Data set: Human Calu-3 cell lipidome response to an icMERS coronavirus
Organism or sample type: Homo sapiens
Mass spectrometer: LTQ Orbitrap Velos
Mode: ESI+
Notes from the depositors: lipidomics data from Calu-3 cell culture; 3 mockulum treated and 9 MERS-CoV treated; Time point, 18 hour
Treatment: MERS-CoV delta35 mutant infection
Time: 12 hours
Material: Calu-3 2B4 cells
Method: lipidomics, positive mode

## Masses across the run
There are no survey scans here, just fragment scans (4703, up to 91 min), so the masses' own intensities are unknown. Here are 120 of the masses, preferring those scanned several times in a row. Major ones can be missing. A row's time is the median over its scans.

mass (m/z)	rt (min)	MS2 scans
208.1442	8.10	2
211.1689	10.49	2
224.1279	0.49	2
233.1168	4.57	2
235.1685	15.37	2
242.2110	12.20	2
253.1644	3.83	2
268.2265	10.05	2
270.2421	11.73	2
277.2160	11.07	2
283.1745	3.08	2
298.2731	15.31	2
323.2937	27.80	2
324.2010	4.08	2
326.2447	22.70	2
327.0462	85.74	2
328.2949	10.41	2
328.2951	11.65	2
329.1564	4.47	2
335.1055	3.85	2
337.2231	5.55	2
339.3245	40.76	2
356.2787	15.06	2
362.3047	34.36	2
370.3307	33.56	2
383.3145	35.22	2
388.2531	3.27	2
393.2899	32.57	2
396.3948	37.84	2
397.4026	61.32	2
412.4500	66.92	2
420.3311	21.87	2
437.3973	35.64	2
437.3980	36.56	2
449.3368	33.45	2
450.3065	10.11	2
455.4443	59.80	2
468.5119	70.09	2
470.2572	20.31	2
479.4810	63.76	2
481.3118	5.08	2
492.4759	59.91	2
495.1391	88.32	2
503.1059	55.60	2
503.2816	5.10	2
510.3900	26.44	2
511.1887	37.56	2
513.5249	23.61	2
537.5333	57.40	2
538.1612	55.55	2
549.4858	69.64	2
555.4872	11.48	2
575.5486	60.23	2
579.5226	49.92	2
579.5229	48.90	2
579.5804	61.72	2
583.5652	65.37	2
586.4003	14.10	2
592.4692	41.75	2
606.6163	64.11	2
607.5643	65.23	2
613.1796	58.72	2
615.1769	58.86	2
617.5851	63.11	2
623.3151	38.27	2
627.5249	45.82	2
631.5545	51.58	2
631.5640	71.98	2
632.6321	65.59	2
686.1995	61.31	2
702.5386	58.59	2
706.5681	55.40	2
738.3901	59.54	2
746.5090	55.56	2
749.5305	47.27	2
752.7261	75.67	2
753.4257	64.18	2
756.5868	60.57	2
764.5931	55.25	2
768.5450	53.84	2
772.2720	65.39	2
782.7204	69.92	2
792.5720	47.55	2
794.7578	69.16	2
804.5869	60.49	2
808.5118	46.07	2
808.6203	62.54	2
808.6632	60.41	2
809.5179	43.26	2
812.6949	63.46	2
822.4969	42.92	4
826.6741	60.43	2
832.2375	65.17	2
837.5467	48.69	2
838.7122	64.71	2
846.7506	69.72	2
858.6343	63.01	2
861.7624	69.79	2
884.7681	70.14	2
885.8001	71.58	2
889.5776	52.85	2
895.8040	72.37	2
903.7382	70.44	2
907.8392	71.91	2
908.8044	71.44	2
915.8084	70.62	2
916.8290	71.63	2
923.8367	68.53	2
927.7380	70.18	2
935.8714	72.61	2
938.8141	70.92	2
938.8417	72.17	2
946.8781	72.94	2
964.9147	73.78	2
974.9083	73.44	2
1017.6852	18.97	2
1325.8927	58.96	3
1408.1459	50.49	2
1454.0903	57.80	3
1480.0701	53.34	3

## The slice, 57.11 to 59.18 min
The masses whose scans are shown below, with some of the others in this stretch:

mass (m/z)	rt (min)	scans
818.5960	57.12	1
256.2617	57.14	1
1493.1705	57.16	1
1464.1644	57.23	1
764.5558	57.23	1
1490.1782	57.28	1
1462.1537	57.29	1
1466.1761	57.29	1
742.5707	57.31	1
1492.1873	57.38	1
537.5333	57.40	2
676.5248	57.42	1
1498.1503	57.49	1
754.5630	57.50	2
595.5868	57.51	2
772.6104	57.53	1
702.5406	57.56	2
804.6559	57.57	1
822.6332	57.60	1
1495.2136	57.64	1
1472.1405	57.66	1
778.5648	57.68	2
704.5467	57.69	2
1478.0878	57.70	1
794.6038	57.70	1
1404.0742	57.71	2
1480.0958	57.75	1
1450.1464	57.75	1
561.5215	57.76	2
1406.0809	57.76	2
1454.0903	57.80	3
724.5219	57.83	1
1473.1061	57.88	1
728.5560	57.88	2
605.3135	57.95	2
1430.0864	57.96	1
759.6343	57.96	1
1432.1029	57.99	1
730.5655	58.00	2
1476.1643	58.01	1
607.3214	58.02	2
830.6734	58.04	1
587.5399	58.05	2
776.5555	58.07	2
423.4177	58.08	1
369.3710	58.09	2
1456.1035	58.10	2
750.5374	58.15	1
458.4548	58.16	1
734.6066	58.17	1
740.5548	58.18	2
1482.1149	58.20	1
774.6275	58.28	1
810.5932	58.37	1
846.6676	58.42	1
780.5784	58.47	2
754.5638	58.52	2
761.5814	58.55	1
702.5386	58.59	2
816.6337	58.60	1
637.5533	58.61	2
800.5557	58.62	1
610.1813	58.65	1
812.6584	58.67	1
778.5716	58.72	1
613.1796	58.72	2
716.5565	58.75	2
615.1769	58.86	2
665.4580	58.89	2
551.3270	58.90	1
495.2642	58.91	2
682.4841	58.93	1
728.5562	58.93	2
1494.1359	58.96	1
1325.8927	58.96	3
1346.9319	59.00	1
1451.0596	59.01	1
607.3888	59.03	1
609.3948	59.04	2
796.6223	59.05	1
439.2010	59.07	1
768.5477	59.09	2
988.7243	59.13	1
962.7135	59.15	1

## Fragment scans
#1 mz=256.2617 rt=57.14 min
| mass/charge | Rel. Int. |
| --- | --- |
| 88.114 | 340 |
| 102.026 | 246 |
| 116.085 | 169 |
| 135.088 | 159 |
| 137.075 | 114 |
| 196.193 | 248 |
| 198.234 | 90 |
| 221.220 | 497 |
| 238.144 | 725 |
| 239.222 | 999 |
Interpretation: Ion formula probably C16H34NO+. This scan alone may not settle the call. Some main peaks are unassigned, so the spectrum may be mixed.

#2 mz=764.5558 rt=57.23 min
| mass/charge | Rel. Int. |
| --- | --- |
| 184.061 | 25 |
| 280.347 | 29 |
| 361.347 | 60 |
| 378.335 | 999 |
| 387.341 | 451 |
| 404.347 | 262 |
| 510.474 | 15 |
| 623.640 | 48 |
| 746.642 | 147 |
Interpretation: Ion formula probably C44H79NO7P+. This scan alone may not settle the call.

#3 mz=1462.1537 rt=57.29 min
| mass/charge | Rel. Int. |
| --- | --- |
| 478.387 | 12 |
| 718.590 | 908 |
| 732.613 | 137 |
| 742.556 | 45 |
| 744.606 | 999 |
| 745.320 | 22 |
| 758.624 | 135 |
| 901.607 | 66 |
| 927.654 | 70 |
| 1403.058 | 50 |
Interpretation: Ion formula C80H164N2NaO14P2+; adduct and structure open. Another ion of the same compound would help confirm this. Some main peaks are unassigned, so the spectrum may be mixed.

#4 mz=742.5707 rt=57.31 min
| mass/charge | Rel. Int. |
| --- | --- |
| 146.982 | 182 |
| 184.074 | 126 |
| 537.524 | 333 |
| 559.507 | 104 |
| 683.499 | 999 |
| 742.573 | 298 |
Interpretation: C40H82NNaO7P+; most likely C40H82NO7P as [M+Na]+. No structure assigned. Confidence 0.95. Class: Glycerophospholipids.
Peak assignments:
  146.982 C2H5NaO4P+
  537.524 C35H69O3+
  683.499 C37H73NaO7P+ (C3H9N lost)
  742.573 C40H82NNaO7P+ (precursor)

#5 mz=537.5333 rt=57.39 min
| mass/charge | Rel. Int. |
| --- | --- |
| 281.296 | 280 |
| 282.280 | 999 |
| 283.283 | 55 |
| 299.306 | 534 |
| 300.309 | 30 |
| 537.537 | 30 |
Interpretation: Tentatively N-[2-(hexadecanoylamino)ethyl]hexadecanamide, CCCCCCCCCCCCCCCC(=O)NCCNC(=O)CCCCCCCCCCCCCCC or a related isomer (C34H68N2O2, [M+H]+). Confidence 0.68. Class: Fatty Acyls.
Peak assignments:
  281.296 C18H37N2+
  282.280 C18H36NO+
  299.306 C18H39N2O+
  537.537 C34H69N2O2+ (precursor)

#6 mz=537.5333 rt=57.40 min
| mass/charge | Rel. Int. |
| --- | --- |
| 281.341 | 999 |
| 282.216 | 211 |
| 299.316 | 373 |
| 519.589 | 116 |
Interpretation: Ion formula probably C34H69N2O2+. This scan alone may not settle the call. Some main peaks are unassigned, so the spectrum may be mixed.

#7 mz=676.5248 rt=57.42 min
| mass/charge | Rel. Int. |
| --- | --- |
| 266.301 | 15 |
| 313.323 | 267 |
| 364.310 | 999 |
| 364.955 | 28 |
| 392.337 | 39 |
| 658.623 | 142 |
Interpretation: Ion formula C37H75NO7P+; adduct and structure open. Confidence 0.96. Class: Glycerophospholipids. This scan alone may not settle the call.

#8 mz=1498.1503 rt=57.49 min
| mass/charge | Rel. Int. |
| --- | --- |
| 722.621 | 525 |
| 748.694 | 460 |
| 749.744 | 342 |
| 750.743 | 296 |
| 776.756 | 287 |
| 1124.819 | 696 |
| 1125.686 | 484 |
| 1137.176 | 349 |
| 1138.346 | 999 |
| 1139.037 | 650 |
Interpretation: Ion formula probably C82H164NO17P2+. The selected precursor is its M+1 isotope peak.

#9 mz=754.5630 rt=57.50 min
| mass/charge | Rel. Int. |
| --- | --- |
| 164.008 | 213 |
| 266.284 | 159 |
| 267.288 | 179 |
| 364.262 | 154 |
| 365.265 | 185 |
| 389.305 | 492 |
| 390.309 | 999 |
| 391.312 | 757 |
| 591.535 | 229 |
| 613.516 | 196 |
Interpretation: No confident match or formula.

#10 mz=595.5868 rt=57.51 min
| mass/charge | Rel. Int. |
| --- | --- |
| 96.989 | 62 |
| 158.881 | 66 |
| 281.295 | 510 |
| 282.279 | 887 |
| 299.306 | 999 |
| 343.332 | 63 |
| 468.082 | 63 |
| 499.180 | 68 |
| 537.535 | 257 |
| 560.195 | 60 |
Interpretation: Candidate ion formulas, none certain: C36H75N4O2+, score 0.36.

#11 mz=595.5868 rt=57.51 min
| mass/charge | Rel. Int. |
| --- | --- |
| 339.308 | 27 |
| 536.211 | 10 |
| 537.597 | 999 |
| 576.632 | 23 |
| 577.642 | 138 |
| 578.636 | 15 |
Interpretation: Likely inorganic or metal-containing ion. Confidence 0.65.

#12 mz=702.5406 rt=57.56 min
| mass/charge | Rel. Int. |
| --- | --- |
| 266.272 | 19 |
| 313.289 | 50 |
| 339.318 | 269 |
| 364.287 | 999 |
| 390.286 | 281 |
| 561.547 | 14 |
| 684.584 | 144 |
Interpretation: Ion formula probably C39H77NO7P+. This scan alone may not settle the call.

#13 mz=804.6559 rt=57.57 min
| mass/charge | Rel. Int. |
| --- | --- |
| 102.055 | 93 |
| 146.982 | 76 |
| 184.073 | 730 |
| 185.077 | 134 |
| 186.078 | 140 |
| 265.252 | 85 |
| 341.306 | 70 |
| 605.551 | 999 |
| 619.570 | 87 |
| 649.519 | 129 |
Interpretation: By mass alone: 102.055 C4H8NO2+.

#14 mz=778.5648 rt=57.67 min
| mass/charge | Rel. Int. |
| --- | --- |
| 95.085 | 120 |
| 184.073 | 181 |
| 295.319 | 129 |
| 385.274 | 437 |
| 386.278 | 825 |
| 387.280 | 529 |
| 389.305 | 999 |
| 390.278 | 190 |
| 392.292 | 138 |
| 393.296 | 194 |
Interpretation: By mass alone: 95.085 C7H11+.

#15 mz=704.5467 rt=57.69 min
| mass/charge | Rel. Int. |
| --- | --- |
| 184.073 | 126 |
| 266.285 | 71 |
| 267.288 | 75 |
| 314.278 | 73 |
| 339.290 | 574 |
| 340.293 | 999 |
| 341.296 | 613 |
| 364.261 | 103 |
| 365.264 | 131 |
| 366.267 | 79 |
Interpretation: Ion formula probably C39H77NO7P+. The selected precursor is its M+2 isotope peak. Confidence 0.78.

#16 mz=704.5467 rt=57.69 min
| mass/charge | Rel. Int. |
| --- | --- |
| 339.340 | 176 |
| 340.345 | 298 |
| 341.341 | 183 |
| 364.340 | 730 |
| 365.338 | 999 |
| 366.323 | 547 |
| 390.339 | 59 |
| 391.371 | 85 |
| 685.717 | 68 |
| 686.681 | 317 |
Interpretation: Ion formula probably C39H77NO7P+. The selected precursor is its M+2 isotope peak.

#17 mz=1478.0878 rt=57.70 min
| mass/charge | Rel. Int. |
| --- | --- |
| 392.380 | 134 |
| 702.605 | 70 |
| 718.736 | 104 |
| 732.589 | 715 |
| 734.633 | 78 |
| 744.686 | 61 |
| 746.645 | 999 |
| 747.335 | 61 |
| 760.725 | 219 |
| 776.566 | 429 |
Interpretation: Ion formula probably C82H156N2NaO14P2+. Another ion of the same compound would help confirm this. Some main peaks are unassigned, so the spectrum may be mixed.

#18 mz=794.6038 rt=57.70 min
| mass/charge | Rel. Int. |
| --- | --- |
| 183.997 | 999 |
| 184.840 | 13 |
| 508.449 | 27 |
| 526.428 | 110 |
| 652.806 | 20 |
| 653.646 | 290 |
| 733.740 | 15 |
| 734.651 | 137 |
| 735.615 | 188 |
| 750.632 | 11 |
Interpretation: Ion formula probably C46H85NO7P+. This scan alone may not settle the call. Some main peaks are unassigned, so the spectrum may be mixed.

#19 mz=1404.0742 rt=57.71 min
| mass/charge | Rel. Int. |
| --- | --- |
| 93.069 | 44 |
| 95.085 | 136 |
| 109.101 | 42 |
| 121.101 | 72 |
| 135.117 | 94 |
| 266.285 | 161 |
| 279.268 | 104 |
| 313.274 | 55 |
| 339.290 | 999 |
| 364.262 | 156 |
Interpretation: Likely the lipid PE O-34:2 (C39H76NO7P, [2M+H]+). Another ion of the same compound would help confirm this. Confidence 0.89.
Peak assignments:
  93.069 C7H9+
  95.085 C7H11+
  109.101 C8H13+
  121.101 C9H13+
  135.117 C10H15+
  266.285 C18H36N+
  279.268 C19H35O+
  313.274 C19H37O3+
  339.290 C21H39O3+
  364.262 C18H39NO4P+

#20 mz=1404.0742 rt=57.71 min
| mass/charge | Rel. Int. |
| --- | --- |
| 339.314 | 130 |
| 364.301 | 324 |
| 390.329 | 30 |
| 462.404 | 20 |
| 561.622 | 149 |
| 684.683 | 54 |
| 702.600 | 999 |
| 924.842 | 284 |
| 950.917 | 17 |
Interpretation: Ion formula probably C78H153N2O14P2+. Another ion of the same compound would help confirm this. Some main peaks are unassigned, so the spectrum may be mixed.

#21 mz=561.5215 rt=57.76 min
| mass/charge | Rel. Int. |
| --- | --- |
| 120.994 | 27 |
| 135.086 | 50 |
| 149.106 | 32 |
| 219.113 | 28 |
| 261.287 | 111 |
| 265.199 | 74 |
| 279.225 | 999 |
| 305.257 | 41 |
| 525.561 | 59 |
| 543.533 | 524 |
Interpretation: Ion formula probably C37H69O3+. This scan alone may not settle the call. Some main peaks are unassigned, so the spectrum may be mixed.

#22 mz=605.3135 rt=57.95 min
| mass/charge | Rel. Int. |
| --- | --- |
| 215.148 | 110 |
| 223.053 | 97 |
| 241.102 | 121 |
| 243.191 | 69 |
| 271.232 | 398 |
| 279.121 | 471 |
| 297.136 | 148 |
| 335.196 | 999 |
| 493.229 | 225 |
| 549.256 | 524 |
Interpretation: Ion formula C33H51O6P2+; adduct and structure open. This scan alone may not settle the call.

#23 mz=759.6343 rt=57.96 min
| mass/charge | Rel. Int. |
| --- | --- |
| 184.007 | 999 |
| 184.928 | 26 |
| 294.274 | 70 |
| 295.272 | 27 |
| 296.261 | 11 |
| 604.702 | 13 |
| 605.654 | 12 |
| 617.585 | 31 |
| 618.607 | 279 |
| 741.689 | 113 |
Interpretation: Ion formula probably C43H88N2O6P+. This scan alone may not settle the call.

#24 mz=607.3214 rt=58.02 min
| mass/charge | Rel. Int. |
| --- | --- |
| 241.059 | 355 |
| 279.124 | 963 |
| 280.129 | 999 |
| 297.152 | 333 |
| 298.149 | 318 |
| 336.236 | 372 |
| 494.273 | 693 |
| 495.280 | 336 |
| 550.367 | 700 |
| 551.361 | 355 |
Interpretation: Ion formula probably C33H51O6P2+. The selected precursor is its M+2 isotope peak.

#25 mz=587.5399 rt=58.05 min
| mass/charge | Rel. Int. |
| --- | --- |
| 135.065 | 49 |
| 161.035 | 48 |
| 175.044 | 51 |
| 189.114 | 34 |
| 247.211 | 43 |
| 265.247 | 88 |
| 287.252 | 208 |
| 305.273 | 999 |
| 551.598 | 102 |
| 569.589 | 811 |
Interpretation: Ion formula probably C39H71O3+. This scan alone may not settle the call. Some main peaks are unassigned, so the spectrum may be mixed.

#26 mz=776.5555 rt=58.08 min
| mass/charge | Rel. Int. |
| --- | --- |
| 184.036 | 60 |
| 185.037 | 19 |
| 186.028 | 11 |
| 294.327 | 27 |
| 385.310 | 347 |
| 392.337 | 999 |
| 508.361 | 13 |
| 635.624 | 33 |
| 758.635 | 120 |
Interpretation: Ion formula C45H79NO7P+; adduct and structure open. This scan alone may not settle the call.

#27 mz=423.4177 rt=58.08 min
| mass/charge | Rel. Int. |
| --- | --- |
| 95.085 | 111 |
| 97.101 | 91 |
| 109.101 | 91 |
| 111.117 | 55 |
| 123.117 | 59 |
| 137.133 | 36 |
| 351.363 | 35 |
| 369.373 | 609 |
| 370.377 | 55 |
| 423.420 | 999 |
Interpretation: Candidate ion formulas, none certain: C28H55O2+, score 0.79. Assuming C28H55O2+: assigned product ions: 369.373 C24H49O2+, 351.363 C24H47O+, 137.133 C10H17+, 123.117 C9H15+, 111.117 C8H15+, 109.101 C8H13+, 97.101 C7H13+, 95.085 C7H11+.

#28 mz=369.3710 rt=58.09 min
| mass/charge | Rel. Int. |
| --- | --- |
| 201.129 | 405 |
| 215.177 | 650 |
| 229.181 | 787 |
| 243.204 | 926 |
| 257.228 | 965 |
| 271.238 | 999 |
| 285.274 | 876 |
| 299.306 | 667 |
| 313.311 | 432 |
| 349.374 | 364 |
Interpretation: Ion formula probably C24H49O2+. This scan alone may not settle the call. Some main peaks are unassigned, so the spectrum may be mixed.

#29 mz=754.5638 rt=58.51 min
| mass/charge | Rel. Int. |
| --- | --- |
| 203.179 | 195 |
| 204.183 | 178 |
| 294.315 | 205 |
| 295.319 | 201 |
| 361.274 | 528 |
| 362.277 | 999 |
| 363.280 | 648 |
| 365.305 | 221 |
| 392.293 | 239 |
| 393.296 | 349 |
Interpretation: Unassigned.

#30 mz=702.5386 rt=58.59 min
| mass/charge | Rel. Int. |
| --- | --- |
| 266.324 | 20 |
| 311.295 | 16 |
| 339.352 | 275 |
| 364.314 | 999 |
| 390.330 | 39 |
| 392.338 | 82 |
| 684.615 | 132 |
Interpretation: C39H77NO7P+; most likely C39H76NO7P as [M+H]+. No structure assigned. This scan alone may not settle the call. Confidence 0.92.

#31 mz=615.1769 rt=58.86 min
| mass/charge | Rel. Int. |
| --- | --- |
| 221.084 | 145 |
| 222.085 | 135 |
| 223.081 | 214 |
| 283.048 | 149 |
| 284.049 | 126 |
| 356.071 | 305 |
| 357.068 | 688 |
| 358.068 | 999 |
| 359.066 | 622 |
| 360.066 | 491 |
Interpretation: Candidate ion formulas, none certain: C27H32N2NaO13+, score 0.15.

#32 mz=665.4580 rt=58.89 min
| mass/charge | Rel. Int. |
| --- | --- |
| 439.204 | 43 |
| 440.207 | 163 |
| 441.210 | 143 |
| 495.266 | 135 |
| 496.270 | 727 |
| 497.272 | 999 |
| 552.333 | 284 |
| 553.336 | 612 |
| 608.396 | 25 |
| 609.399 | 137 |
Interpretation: Ion formula probably C42H64O4P+. The selected precursor is its M+2 isotope peak.

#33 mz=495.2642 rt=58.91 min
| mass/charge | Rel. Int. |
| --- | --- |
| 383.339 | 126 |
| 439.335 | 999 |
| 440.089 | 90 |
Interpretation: Ion formula C30H40O4P+; adduct and structure open. This scan alone may not settle the call. Some main peaks are unassigned, so the spectrum may be mixed.

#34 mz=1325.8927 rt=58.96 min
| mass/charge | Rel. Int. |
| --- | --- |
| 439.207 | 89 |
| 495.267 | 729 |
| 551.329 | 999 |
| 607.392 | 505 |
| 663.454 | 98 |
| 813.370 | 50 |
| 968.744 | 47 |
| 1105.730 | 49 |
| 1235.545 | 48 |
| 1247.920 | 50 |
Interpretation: Ion formula probably C84H127O8P2+. Another ion of the same compound would help confirm this. Some main peaks are unassigned, so the spectrum may be mixed.

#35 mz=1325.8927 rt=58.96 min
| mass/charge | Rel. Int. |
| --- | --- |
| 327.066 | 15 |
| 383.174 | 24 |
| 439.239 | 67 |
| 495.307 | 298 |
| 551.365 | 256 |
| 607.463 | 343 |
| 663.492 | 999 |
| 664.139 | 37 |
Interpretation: Ion formula probably C84H127O8P2+. Another ion of the same compound would help confirm this. Some main peaks are unassigned, so the spectrum may be mixed.

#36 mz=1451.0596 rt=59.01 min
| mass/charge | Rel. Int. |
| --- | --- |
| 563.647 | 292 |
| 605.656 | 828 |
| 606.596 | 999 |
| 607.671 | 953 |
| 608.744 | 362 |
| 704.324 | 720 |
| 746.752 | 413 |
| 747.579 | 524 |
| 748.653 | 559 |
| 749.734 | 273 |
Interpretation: Ion formula probably C79H154NO17P2+. This scan alone may not settle the call. Some main peaks are unassigned, so the spectrum may be mixed.

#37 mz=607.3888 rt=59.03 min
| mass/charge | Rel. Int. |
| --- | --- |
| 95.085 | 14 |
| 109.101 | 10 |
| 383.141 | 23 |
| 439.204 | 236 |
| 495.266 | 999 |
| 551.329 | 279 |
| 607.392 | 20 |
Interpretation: C38H56O4P+; most likely C38H55O4P as [M+H]+. No structure assigned. Confidence 0.88. Class: Organic phosphoric acids and derivatives.
Chance of each structure for C38H55O4P [M+H]+:
  CC(C)(C)c1ccc(OP(=O)(Oc2ccc(C(C)(C)C)cc2C(C)(C)C)Oc2ccc(C(C)(C)C)cc2C(C)(C)C)cc1 (in silico) 0.16
  (2-tert-butylphenyl) bis(2,4-ditert-butylphenyl) phosphate, CC(C)(C)c1ccc(OP(=O)(Oc2ccccc2C(C)(C)C)Oc2ccc(C(C)(C)C)cc2C(C)(C)C)c(C(C)(C)C)c1 0.04
  other 0.80
Peak assignments:
  439.204 C26H32O4P+ (C12H24 lost)
  495.266 C30H40O4P+ (C8H16 lost)
  551.329 C34H48O4P+ (C4H8 lost)
  607.392 C38H56O4P+ (precursor)

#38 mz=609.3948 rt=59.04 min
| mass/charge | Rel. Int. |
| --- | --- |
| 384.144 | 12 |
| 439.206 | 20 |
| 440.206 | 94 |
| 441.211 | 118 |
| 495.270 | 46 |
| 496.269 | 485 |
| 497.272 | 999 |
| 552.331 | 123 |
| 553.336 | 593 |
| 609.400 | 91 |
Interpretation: Ion formula probably C38H56O4P+. The selected precursor is its M+2 isotope peak.

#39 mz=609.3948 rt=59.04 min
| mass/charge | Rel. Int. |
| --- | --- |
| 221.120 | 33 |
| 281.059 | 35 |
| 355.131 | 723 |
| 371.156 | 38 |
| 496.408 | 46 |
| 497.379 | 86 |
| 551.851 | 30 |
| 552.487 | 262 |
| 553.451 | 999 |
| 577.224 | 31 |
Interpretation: Ion formula probably C38H56O4P+. The selected precursor is its M+2 isotope peak.

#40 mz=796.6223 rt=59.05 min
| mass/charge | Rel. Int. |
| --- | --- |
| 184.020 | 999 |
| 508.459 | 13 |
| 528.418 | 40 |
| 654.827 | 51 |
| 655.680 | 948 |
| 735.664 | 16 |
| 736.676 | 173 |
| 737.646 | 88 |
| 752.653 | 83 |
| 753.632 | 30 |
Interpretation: Ion formula probably C46H87NO7P+. This scan alone may not settle the call. Some main peaks are unassigned, so the spectrum may be mixed.

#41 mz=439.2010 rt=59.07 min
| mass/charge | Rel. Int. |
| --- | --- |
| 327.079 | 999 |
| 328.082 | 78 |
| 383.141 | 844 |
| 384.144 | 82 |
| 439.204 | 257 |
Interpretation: Ion formula probably C26H32O4P+. Possibly formed in the source. Confidence 0.78.
Peak assignments:
  327.079 C18H16O4P+ (C8H16 lost)
  383.141 C22H24O4P+ (C4H8 lost)
  439.204 C26H32O4P+ (precursor)

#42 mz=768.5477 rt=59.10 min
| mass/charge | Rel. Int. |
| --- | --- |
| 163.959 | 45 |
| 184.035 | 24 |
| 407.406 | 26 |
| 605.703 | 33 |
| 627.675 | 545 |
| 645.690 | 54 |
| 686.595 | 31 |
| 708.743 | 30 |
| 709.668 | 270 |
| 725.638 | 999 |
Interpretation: Ion formula C41H80NNaO8P+; adduct and structure open. This scan alone may not settle the call. Some main peaks are unassigned, so the spectrum may be mixed.

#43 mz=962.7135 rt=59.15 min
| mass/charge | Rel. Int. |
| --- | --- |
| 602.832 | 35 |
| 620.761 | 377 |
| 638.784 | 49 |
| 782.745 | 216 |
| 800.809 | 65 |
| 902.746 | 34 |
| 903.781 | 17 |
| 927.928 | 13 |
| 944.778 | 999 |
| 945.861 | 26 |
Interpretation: Ion formula probably C52H100NO14+. This scan alone may not settle the call. Some main peaks are unassigned, so the spectrum may be mixed.

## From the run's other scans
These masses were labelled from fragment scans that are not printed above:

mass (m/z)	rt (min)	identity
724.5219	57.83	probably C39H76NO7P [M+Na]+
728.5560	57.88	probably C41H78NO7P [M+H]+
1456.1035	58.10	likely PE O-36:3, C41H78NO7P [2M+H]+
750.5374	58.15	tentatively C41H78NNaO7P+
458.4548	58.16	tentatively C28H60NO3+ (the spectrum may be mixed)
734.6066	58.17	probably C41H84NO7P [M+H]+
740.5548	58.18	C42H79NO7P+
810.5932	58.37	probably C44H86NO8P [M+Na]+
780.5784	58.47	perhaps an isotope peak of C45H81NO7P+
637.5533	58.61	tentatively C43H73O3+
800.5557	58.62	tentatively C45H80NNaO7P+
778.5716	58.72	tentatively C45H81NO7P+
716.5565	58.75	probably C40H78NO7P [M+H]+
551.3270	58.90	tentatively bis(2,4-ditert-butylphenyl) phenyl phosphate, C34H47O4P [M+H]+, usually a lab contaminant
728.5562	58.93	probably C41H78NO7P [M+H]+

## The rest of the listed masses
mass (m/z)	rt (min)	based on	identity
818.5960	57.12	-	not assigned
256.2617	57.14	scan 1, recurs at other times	tentatively C16H34NO+ (the spectrum may be mixed) (perhaps background, or a peak's tail)
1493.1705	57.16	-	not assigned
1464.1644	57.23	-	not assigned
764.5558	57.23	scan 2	tentatively C44H79NO7P+
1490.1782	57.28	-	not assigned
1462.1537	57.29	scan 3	probably C80H164N2NaO14P2+ (the spectrum may be mixed)
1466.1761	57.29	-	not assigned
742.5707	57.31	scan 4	probably C40H82NO7P [M+Na]+
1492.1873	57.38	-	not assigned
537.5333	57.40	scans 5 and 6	tentatively N-[2-(hexadecanoylamino)ethyl]hexadecanamide or an isomer, C34H68N2O2 [M+H]+, usually a lab contaminant
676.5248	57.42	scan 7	probably C37H75NO7P+
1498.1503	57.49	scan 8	perhaps an isotope peak of C82H164NO17P2+
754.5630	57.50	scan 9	not assigned
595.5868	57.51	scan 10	not assigned
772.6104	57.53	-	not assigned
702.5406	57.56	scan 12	tentatively C39H77NO7P+
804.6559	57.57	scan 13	not assigned
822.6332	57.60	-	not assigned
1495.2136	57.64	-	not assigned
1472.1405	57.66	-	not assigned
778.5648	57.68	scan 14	not assigned
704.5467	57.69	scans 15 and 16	perhaps an isotope peak of C39H77NO7P+
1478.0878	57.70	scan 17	tentatively C82H156N2NaO14P2+ (the spectrum may be mixed)
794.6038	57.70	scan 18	tentatively C46H85NO7P+ (the spectrum may be mixed)
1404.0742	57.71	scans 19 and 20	likely PE O-34:2, C39H76NO7P [2M+H]+
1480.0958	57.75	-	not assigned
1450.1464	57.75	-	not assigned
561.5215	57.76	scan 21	tentatively C37H69O3+ (the spectrum may be mixed)
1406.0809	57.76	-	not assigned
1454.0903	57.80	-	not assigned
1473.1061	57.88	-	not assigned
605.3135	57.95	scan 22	probably C33H51O6P2+
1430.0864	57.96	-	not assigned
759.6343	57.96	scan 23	tentatively C43H88N2O6P+
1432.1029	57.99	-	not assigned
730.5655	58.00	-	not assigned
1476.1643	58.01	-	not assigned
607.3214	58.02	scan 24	perhaps an isotope peak of C33H51O6P2+
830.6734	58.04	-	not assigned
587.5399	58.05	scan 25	tentatively C39H71O3+ (the spectrum may be mixed)
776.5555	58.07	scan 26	probably C45H79NO7P+
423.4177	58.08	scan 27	not assigned
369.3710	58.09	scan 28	tentatively C24H49O2+ (the spectrum may be mixed)
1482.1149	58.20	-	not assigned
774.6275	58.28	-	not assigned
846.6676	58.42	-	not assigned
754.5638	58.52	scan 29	not assigned
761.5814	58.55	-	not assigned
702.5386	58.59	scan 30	probably C39H76NO7P [M+H]+
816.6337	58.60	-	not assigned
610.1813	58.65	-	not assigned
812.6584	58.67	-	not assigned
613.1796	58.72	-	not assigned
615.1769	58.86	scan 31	not assigned
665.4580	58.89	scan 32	perhaps an isotope peak of C42H64O4P+
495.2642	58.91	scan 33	probably C30H40O4P+ (the spectrum may be mixed)
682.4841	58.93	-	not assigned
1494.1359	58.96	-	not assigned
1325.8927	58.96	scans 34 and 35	tentatively C84H127O8P2+ (the spectrum may be mixed)
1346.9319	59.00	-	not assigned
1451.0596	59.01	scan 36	tentatively C79H154NO17P2+ (the spectrum may be mixed)
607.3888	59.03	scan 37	probably C38H55O4P [M+H]+
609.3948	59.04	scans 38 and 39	perhaps an isotope peak of C38H56O4P+
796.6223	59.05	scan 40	tentatively C46H87NO7P+ (the spectrum may be mixed)
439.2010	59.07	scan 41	tentatively C26H32O4P+
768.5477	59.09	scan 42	probably C41H80NNaO8P+ (the spectrum may be mixed)
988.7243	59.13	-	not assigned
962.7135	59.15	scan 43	tentatively C52H100NO14+ (the spectrum may be mixed)